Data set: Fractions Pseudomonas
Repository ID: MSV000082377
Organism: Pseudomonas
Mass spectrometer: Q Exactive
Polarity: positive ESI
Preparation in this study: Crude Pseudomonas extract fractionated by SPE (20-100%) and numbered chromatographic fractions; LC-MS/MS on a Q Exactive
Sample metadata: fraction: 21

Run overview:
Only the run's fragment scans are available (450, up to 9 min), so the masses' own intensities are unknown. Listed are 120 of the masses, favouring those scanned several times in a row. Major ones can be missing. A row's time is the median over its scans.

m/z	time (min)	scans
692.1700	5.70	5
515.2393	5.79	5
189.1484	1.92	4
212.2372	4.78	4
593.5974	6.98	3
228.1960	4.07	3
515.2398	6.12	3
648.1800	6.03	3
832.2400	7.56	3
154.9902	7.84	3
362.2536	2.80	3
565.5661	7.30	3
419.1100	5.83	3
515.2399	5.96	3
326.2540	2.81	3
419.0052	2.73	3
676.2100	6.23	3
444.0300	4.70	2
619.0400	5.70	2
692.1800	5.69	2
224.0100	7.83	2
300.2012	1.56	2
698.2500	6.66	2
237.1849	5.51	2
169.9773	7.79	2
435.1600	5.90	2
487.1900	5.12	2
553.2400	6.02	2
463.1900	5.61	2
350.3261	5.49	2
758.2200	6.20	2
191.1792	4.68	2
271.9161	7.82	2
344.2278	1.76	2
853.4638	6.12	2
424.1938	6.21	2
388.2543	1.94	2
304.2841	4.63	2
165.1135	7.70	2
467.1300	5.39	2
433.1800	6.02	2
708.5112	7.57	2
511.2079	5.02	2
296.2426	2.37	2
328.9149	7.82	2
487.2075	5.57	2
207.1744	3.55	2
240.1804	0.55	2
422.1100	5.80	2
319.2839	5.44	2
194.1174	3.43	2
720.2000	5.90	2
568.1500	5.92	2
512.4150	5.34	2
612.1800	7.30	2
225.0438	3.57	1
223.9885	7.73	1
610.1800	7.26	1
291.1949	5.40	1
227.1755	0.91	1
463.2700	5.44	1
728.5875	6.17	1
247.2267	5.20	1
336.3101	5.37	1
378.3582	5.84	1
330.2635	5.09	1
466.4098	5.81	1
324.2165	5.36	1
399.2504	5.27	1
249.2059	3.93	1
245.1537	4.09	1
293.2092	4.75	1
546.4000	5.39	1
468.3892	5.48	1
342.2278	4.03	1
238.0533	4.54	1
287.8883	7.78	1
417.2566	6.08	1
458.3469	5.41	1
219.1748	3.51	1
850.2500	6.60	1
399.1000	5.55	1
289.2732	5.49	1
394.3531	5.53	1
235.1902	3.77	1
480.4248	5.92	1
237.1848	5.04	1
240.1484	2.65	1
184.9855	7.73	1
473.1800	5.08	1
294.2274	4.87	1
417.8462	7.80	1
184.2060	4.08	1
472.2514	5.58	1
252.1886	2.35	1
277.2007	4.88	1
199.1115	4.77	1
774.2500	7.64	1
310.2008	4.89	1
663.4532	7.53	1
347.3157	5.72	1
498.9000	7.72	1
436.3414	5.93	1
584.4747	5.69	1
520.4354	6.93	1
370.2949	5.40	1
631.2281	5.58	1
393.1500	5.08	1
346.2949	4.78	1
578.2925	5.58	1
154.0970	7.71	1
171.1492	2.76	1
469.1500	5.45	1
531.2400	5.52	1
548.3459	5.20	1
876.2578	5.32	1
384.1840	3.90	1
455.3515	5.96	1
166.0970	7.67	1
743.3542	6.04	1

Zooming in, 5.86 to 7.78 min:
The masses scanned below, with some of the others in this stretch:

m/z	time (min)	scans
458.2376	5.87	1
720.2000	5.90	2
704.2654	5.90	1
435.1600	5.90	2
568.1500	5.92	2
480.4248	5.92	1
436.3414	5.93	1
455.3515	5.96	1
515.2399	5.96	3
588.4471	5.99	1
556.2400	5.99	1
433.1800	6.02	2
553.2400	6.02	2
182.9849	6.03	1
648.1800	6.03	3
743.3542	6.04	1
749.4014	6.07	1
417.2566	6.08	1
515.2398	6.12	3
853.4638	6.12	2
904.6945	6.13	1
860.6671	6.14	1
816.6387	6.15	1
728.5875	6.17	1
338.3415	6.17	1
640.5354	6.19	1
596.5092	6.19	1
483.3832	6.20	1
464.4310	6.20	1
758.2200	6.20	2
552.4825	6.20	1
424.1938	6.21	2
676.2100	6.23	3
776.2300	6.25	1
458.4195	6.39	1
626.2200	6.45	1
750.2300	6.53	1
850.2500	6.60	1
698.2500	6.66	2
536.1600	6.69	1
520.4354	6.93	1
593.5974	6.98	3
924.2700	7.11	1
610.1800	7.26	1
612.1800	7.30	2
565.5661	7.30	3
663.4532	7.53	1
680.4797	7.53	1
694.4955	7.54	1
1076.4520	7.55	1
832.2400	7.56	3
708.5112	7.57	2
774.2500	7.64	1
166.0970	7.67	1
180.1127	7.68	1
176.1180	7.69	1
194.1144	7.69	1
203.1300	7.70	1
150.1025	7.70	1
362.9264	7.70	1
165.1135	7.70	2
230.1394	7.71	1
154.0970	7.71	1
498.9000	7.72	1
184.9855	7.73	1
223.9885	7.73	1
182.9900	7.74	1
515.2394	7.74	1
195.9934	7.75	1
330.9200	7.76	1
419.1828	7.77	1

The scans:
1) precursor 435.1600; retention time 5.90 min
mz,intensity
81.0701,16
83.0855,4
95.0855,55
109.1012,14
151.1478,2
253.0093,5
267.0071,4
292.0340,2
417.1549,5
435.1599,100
Small ions: 109.1012 C8H13+, 95.0855 C7H11+, 83.0855 C6H11+, 81.0701 C6H9+. Candidate ion formulas, none certain: C17H27N2O11+, score 0.28; C29H23O4+, score 0.11.

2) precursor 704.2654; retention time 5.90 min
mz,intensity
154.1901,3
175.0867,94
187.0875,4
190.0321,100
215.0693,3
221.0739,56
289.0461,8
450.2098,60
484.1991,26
Unassigned.

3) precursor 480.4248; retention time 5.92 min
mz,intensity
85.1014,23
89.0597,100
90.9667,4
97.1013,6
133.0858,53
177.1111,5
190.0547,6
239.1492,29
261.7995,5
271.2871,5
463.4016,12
Tentatively 2-[2-[2-[2-(2-hexadecoxyethoxy)ethoxy]ethoxy]ethoxy]ethanol, CCCCCCCCCCCCCCCCOCCOCCOCCOCCOCCO or a related isomer (C26H54O6, [M+NH4]+). Confidence 0.68.
Annotated peaks: 239.1492 = C10H23O6+ | 97.1013 = C7H13+ | 85.1014 = C6H13+

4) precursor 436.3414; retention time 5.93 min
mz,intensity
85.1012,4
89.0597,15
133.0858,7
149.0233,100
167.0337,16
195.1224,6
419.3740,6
Best ion formula, uncertain: C26H46NO4+. Confidence 0.83.
Annotated peaks: 167.0337 = C8H7O4+ | 149.0233 = C8H5O3+
Candidates for C26H42O4 [M+NH4]+, with the chance of each: Octyl decyl phthalate, CCCCCCCCCCOC(=O)c1ccccc1C(=O)OCCCCCCCC: 0.10 | Dinonyl phthalate, CCCCCCCCCOC(=O)c1ccccc1C(=O)OCCCCCCCCC: 0.03 | something else: 0.87

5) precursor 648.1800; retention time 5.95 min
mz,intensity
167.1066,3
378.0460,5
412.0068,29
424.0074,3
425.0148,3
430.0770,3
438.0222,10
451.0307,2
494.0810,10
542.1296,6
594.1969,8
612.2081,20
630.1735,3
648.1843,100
Small ions: 167.1066 C10H15O2+.

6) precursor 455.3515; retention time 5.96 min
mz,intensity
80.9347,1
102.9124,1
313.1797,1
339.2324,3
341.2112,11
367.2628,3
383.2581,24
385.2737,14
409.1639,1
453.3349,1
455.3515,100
Ion formula C30H47O3+; adduct and structure open. Confidence 0.94.
Annotated peaks: 455.3515 = C30H47O3+ precursor | 385.2737 = C25H37O3+ (C5H10 lost) | 383.2581 = C25H35O3+ (C5H12 lost) | 367.2628 = C25H35O2+ (C5H12O lost) | 341.2112 = C22H29O3+ | 339.2324 = C23H31O2+ | 313.1797 = C20H25O3+

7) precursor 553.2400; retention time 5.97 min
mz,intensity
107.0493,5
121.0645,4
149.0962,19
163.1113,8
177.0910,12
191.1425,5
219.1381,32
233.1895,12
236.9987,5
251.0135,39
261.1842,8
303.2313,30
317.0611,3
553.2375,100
Small ions: 163.1113 C11H15O+, 149.0962 C10H13O+, 121.0645 C8H9O+, 107.0493 C7H7O+. Candidate ion formulas, none certain: C26H37N2O11+, score 0.09.

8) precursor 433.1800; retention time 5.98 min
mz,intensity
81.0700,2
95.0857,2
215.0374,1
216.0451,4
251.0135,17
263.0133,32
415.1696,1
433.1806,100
Small ions: 95.0857 C7H11+, 81.0700 C6H9+.

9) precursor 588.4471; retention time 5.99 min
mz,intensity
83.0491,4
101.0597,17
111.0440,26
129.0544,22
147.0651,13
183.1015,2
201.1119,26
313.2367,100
C32H62NO8+; most likely C32H58O8 as [M+NH4]+. No structure assigned. Confidence 0.98.
Annotated peaks: 313.2367 = C18H33O4+ | 201.1119 = C10H17O4+ | 147.0651 = C6H11O4+ | 129.0544 = C6H9O3+ | 111.0440 = C6H7O2+ | 101.0597 = C5H9O2+

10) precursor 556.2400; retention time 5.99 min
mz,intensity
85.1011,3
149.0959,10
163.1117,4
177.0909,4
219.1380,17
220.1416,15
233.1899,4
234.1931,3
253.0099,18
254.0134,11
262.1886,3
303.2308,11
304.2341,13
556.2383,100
Small ions: 163.1117 C11H15O+, 149.0959 C10H13O+, 85.1011 C6H13+.

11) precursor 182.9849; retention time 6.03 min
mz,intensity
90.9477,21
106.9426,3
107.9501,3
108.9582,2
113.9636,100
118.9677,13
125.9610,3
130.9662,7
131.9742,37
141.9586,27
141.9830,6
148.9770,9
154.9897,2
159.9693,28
Likely inorganic or metal-containing ion. Confidence 0.80.

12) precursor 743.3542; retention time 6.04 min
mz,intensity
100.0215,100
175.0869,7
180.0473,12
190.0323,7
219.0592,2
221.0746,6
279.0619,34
Candidate ion formulas, none certain: C43H55N2O5S2+, score 0.55. If right, neutral C43H54N2O5S2, [M+H]+. If C43H55N2O5S2+: peaks explained: 279.0619 C13H15N2OS2+, 221.0746 C11H13N2OS+, 190.0323 C10H8NOS+, 180.0473 C9H10NOS+, 175.0869 C10H11N2O+, 100.0215 C4H6NS+.

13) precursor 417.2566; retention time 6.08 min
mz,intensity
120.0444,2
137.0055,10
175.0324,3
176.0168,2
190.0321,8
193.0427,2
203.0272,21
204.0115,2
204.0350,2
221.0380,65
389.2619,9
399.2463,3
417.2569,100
C24H37N2O2S+; most likely C24H36N2O2S as [M+H]+. No structure assigned. Confidence 0.87.
Annotated peaks: 417.2569 = C24H37N2O2S+ precursor | 399.2463 = C24H35N2OS+ (H2O lost) | 389.2619 = C23H37N2OS+ (CO lost) | 203.0272 = C10H7N2OS+ | 190.0321 = C10H8NOS+ | 175.0324 = C9H7N2S+ | 137.0055 = C7H5OS+

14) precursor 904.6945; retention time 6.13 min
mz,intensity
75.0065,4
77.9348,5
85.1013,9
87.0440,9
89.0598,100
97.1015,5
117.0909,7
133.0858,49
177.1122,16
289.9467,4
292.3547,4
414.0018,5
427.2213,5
C46H98NO15+; most likely C46H94O15 as [M+NH4]+. No structure assigned. Confidence 0.86. Class: Organooxygen compounds.
Annotated peaks: 177.1122 = C8H17O4+ | 133.0858 = C6H13O3+ | 117.0909 = C6H13O2+ | 97.1015 = C7H13+ | 89.0598 = C4H9O2+ | 87.0440 = C4H7O2+ | 85.1013 = C6H13+
Candidates for C46H94O15 [M+NH4]+, with the chance of each: CCCCCCCCCCCCCCCCCCOCCOCCOCCOCCOCCOCCOCCOCCOCCOCCOCCOCCOCCOCCO: 0.48 | something else: 0.52

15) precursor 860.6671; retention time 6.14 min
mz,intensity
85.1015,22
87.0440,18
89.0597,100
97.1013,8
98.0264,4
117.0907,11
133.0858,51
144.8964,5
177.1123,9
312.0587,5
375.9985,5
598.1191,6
Tentatively CCCCCCCCCCCCCCCCCCOCCOCCOCCOCCOCCOCCOCCOCCOCCOCCOCCOCCOCCO or a related isomer (C44H90O14, [M+NH4]+). Confidence 0.59.
Annotated peaks: 177.1123 = C8H17O4+ | 133.0858 = C6H13O3+ | 117.0907 = C6H13O2+ | 97.1013 = C7H13+ | 89.0597 = C4H9O2+ | 87.0440 = C4H7O2+ | 85.1015 = C6H13+

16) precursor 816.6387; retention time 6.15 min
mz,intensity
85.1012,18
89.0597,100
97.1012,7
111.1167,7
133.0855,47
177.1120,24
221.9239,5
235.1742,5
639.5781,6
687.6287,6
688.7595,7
C42H90NO13+; most likely C42H86O13 as [M+NH4]+. No structure assigned. Confidence 0.93. Class: Organooxygen compounds.
Annotated peaks: 177.1120 = C8H17O4+ | 133.0855 = C6H13O3+ | 111.1167 = C8H15+ | 97.1012 = C7H13+ | 89.0597 = C4H9O2+ | 85.1012 = C6H13+

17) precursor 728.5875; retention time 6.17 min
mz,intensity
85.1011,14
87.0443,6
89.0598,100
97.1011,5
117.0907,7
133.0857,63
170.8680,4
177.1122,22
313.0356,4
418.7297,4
Tentatively CCCCCCCCCCCCCCCCCCOCCOCCOCCOCCOCCOCCOCCOCCOCCOCCO or a related isomer (C38H78O11, [M+NH4]+). Confidence 0.52. Class: Organooxygen compounds.
Annotated peaks: 117.0907 = C6H13O2+ | 97.1011 = C7H13+ | 87.0443 = C4H7O2+ | 85.1011 = C6H13+

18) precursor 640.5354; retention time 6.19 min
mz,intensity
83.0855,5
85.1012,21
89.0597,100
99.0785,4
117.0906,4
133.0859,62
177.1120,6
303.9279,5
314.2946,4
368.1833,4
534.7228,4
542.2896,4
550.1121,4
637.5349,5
Tentatively CCCCCCCCCCCCCCCCCCOCCOCCOCCOCCOCCOCCOCCOCCO or a related isomer (C34H70O9, [M+NH4]+). Confidence 0.65.
Annotated peaks: 117.0906 = C6H13O2+ | 85.1012 = C6H13+ | 83.0855 = C6H11+

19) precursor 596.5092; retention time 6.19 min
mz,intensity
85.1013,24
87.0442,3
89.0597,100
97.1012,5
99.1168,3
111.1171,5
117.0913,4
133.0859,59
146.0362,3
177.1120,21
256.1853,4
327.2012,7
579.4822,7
Tentatively CCCCCCCCCCCCCCCCCCOCCOCCOCCOCCOCCOCCOCCO or a related isomer (C32H66O8, [M+NH4]+). Confidence 0.65. Class: Organooxygen compounds.
Annotated peaks: 579.4822 = C32H67O8+ (NH3 lost) | 327.2012 = C14H31O8+ | 111.1171 = C8H15+ | 97.1012 = C7H13+ | 85.1013 = C6H13+

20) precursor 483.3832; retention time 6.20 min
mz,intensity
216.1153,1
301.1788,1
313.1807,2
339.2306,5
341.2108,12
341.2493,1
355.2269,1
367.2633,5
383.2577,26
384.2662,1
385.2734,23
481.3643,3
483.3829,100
Formula C32H50O3 ([M+H]+), rings plus double bonds: 8. No structure assigned.
Annotated peaks: 483.3829 = C32H51O3+ precursor | 385.2734 = C25H37O3+ (C7H14 lost) | 383.2577 = C25H35O3+ | 367.2633 = C25H35O2+ | 341.2108 = C22H29O3+ | 339.2306 = C23H31O2+ | 301.1788 = C19H25O3+

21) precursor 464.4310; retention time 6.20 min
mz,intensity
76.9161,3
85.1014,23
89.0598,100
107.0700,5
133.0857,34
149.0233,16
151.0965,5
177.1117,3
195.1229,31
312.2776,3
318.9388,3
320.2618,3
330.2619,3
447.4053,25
Tentatively 2-[2-[2-(2-octadecoxyethoxy)ethoxy]ethoxy]ethanol, CCCCCCCCCCCCCCCCCCOCCOCCOCCOCCO or a related isomer (C26H54O5, [M+NH4]+). Confidence 0.68.
Annotated peaks: 447.4053 = C26H55O5+ (NH3 lost) | 195.1229 = C8H19O5+ | 151.0965 = C6H15O4+ | 107.0700 = C4H11O3+ | 85.1014 = C6H13+

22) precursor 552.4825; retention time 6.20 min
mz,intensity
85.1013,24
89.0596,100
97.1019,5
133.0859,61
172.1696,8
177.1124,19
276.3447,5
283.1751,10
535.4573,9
Tentatively CCCCCCCCCCCCCCCCCCOCCOCCOCCOCCOCCOCCO or a related isomer (C30H62O7, [M+NH4]+). Confidence 0.64.
Annotated peaks: 535.4573 = C30H63O7+ (NH3 lost) | 283.1751 = C12H27O7+ | 172.1696 = C10H22NO+ | 97.1019 = C7H13+ | 85.1013 = C6H13+

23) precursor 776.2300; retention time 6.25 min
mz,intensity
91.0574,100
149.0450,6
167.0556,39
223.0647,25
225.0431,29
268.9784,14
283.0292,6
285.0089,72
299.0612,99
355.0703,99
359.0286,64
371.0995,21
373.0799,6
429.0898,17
Likely siloxane background ion. Confidence 0.95.

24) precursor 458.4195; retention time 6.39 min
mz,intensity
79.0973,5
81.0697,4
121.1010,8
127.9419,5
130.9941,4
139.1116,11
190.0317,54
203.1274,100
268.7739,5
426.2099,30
Small ions: 139.1116 C9H15O+, 121.1010 C9H13+.

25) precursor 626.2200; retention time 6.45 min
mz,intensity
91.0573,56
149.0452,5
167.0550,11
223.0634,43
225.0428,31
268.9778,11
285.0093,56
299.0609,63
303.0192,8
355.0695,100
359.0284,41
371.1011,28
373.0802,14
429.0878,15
Likely siloxane background ion. Confidence 0.95.

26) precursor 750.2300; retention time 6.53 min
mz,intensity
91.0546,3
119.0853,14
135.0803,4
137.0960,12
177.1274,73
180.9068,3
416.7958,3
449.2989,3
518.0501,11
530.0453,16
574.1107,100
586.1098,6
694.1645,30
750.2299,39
Candidate ion formulas, none certain: C27H44NO23+, score 0.85. If C27H44NO23+: assigned ions: 694.1645 C23H36NO23+, 586.1098 C16H28NO22+, 574.1107 C15H28NO22+, 530.0453 C12H20NO22+, 177.1274 C12H17O+, 137.0960 C9H13O+, 119.0853 C9H11+.

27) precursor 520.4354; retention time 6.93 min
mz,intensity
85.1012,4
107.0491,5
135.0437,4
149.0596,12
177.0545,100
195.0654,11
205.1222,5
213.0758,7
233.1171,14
C32H58NO4+; most likely C32H54O4 as [M+NH4]+. No structure assigned. Confidence 0.93.
Annotated peaks: 233.1171 = C14H17O3+ | 205.1222 = C13H17O2+ | 195.0654 = C10H11O4+ | 177.0545 = C10H9O3+ | 149.0596 = C9H9O2+ | 135.0437 = C8H7O2+ | 107.0491 = C7H7O+

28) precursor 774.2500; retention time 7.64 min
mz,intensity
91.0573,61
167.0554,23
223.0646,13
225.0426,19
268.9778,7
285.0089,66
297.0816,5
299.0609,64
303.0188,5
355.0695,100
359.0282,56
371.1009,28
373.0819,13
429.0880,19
Likely siloxane background ion. Confidence 0.95.

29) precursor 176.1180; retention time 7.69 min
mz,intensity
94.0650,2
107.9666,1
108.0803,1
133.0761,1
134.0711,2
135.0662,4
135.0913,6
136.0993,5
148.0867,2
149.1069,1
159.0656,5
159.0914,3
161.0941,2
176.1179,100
Ion formula C10H14N3+; adduct and structure open. Confidence 0.95.
Annotated peaks: 176.1179 = C10H14N3+ precursor | 161.0941 = C9H11N3+• | 159.0914 = C10H11N2+ (NH3 lost) | 149.1069 = C9H13N2+ (HCN lost) | 148.0867 = C8H10N3+ (C2H4 lost) | 136.0993 = C8H12N2+• | 135.0913 = C8H11N2+ (C2H3N lost) | 134.0711 = C7H8N3+ (C3H6 lost) | 133.0761 = C8H9N2+ (C2H5N lost) | 108.0803 = C7H10N+ (C3H4N2 lost) | 94.0650 = C6H8N+ (C4H6N2 lost)

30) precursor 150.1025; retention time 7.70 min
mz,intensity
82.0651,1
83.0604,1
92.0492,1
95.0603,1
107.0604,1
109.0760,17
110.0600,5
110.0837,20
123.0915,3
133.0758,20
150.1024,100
Ion formula C8H12N3+; adduct and structure open. Confidence 1.00.
Annotated peaks: 150.1024 = C8H12N3+ precursor | 133.0758 = C8H9N2+ (NH3 lost) | 123.0915 = C7H11N2+ (HCN lost) | 109.0760 = C6H9N2+ (C2H3N lost) | 107.0604 = C6H7N2+ (C2H5N lost) | 92.0492 = C6H6N+ (C2H6N2 lost) | 83.0604 = C4H7N2+ (C4H5N lost)

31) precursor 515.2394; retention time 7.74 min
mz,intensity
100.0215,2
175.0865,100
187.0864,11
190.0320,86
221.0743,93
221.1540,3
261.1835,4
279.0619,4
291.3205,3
Candidate ion formulas, none certain: C28H39N2O3S2+, score 0.12.

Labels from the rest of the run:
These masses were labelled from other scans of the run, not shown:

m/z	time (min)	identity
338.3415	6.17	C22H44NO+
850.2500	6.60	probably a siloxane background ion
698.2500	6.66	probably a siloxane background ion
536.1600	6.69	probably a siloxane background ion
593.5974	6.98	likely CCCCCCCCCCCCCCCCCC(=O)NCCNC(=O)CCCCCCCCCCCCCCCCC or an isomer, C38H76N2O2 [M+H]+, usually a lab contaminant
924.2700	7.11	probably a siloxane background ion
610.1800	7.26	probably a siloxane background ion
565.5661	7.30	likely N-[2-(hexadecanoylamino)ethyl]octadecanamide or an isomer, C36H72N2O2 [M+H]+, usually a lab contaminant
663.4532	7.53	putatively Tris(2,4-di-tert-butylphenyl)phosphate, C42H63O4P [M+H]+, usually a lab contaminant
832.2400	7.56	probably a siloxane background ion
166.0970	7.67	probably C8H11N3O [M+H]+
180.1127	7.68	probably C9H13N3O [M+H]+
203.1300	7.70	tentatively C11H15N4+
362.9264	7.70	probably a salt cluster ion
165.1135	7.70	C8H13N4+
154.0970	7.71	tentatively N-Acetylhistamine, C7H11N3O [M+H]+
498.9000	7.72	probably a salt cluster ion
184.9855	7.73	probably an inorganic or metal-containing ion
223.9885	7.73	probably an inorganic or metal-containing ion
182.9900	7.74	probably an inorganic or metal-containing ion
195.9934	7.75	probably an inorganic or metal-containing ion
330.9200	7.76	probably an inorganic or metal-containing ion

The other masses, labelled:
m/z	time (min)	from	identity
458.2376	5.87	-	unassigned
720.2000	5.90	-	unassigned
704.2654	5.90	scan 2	unassigned
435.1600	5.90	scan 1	unassigned
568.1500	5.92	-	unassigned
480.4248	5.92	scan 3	tentatively 2-[2-[2-[2-(2-hexadecoxyethoxy)ethoxy]ethoxy]ethoxy]ethanol or an isomer, C26H54O6 [M+NH4]+, usually a lab contaminant
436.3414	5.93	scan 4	tentatively C26H46NO4+
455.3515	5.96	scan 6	C30H47O3+
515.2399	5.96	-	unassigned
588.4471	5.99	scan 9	probably C32H58O8 [M+NH4]+
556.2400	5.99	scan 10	unassigned
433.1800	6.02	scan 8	unassigned
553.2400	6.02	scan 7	unassigned
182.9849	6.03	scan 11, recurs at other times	probably an inorganic or metal-containing ion (perhaps background, or a peak's tail)
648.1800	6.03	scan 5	unassigned
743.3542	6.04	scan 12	unassigned
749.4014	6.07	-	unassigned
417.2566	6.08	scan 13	probably C24H36N2O2S [M+H]+
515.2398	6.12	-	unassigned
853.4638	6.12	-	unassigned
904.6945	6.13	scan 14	probably C46H94O15 [M+NH4]+
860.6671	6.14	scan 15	tentatively CCCCCCCCCCCCCCCCCCOCCOCCOCCOCCOCCOCCOCCOCCOCCOCCOCCOCCOCCO or an isomer, C44H90O14 [M+NH4]+, usually a lab contaminant
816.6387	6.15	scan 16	probably C42H86O13 [M+NH4]+
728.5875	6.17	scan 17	tentatively CCCCCCCCCCCCCCCCCCOCCOCCOCCOCCOCCOCCOCCOCCOCCOCCO or an isomer, C38H78O11 [M+NH4]+, usually a lab contaminant
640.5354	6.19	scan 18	tentatively CCCCCCCCCCCCCCCCCCOCCOCCOCCOCCOCCOCCOCCOCCO or an isomer, C34H70O9 [M+NH4]+, usually a lab contaminant
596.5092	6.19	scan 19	tentatively CCCCCCCCCCCCCCCCCCOCCOCCOCCOCCOCCOCCOCCO or an isomer, C32H66O8 [M+NH4]+, usually a lab contaminant
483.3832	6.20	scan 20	probably C32H50O3 [M+H]+
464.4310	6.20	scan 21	tentatively 2-[2-[2-(2-octadecoxyethoxy)ethoxy]ethoxy]ethanol or an isomer, C26H54O5 [M+NH4]+, usually a lab contaminant
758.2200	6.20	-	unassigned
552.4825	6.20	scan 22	tentatively CCCCCCCCCCCCCCCCCCOCCOCCOCCOCCOCCOCCO or an isomer, C30H62O7 [M+NH4]+, usually a lab contaminant
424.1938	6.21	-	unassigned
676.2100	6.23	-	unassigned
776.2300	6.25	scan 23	probably a siloxane background ion
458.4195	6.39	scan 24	unassigned
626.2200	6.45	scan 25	probably a siloxane background ion
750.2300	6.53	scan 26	unassigned
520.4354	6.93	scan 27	probably C32H54O4 [M+NH4]+
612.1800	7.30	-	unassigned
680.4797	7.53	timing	probably [M+NH4]+ of the molecule that gives 663.4532 (putatively Tris(2,4-di-tert-butylphenyl)phosphate), usually a lab contaminant
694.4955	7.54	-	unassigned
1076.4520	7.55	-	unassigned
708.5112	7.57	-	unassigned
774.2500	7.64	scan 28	probably a siloxane background ion
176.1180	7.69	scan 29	C10H14N3+
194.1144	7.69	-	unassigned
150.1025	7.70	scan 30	C8H12N3+
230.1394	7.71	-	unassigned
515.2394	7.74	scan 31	unassigned
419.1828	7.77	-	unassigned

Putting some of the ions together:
- At 7.53 min, 2 masses probably come from one molecule, putatively Tris(2,4-di-tert-butylphenyl)phosphate (C42H63O4P), usually a lab contaminant: 663.4532 [M+H]+ and 680.4797 [M+NH4]+.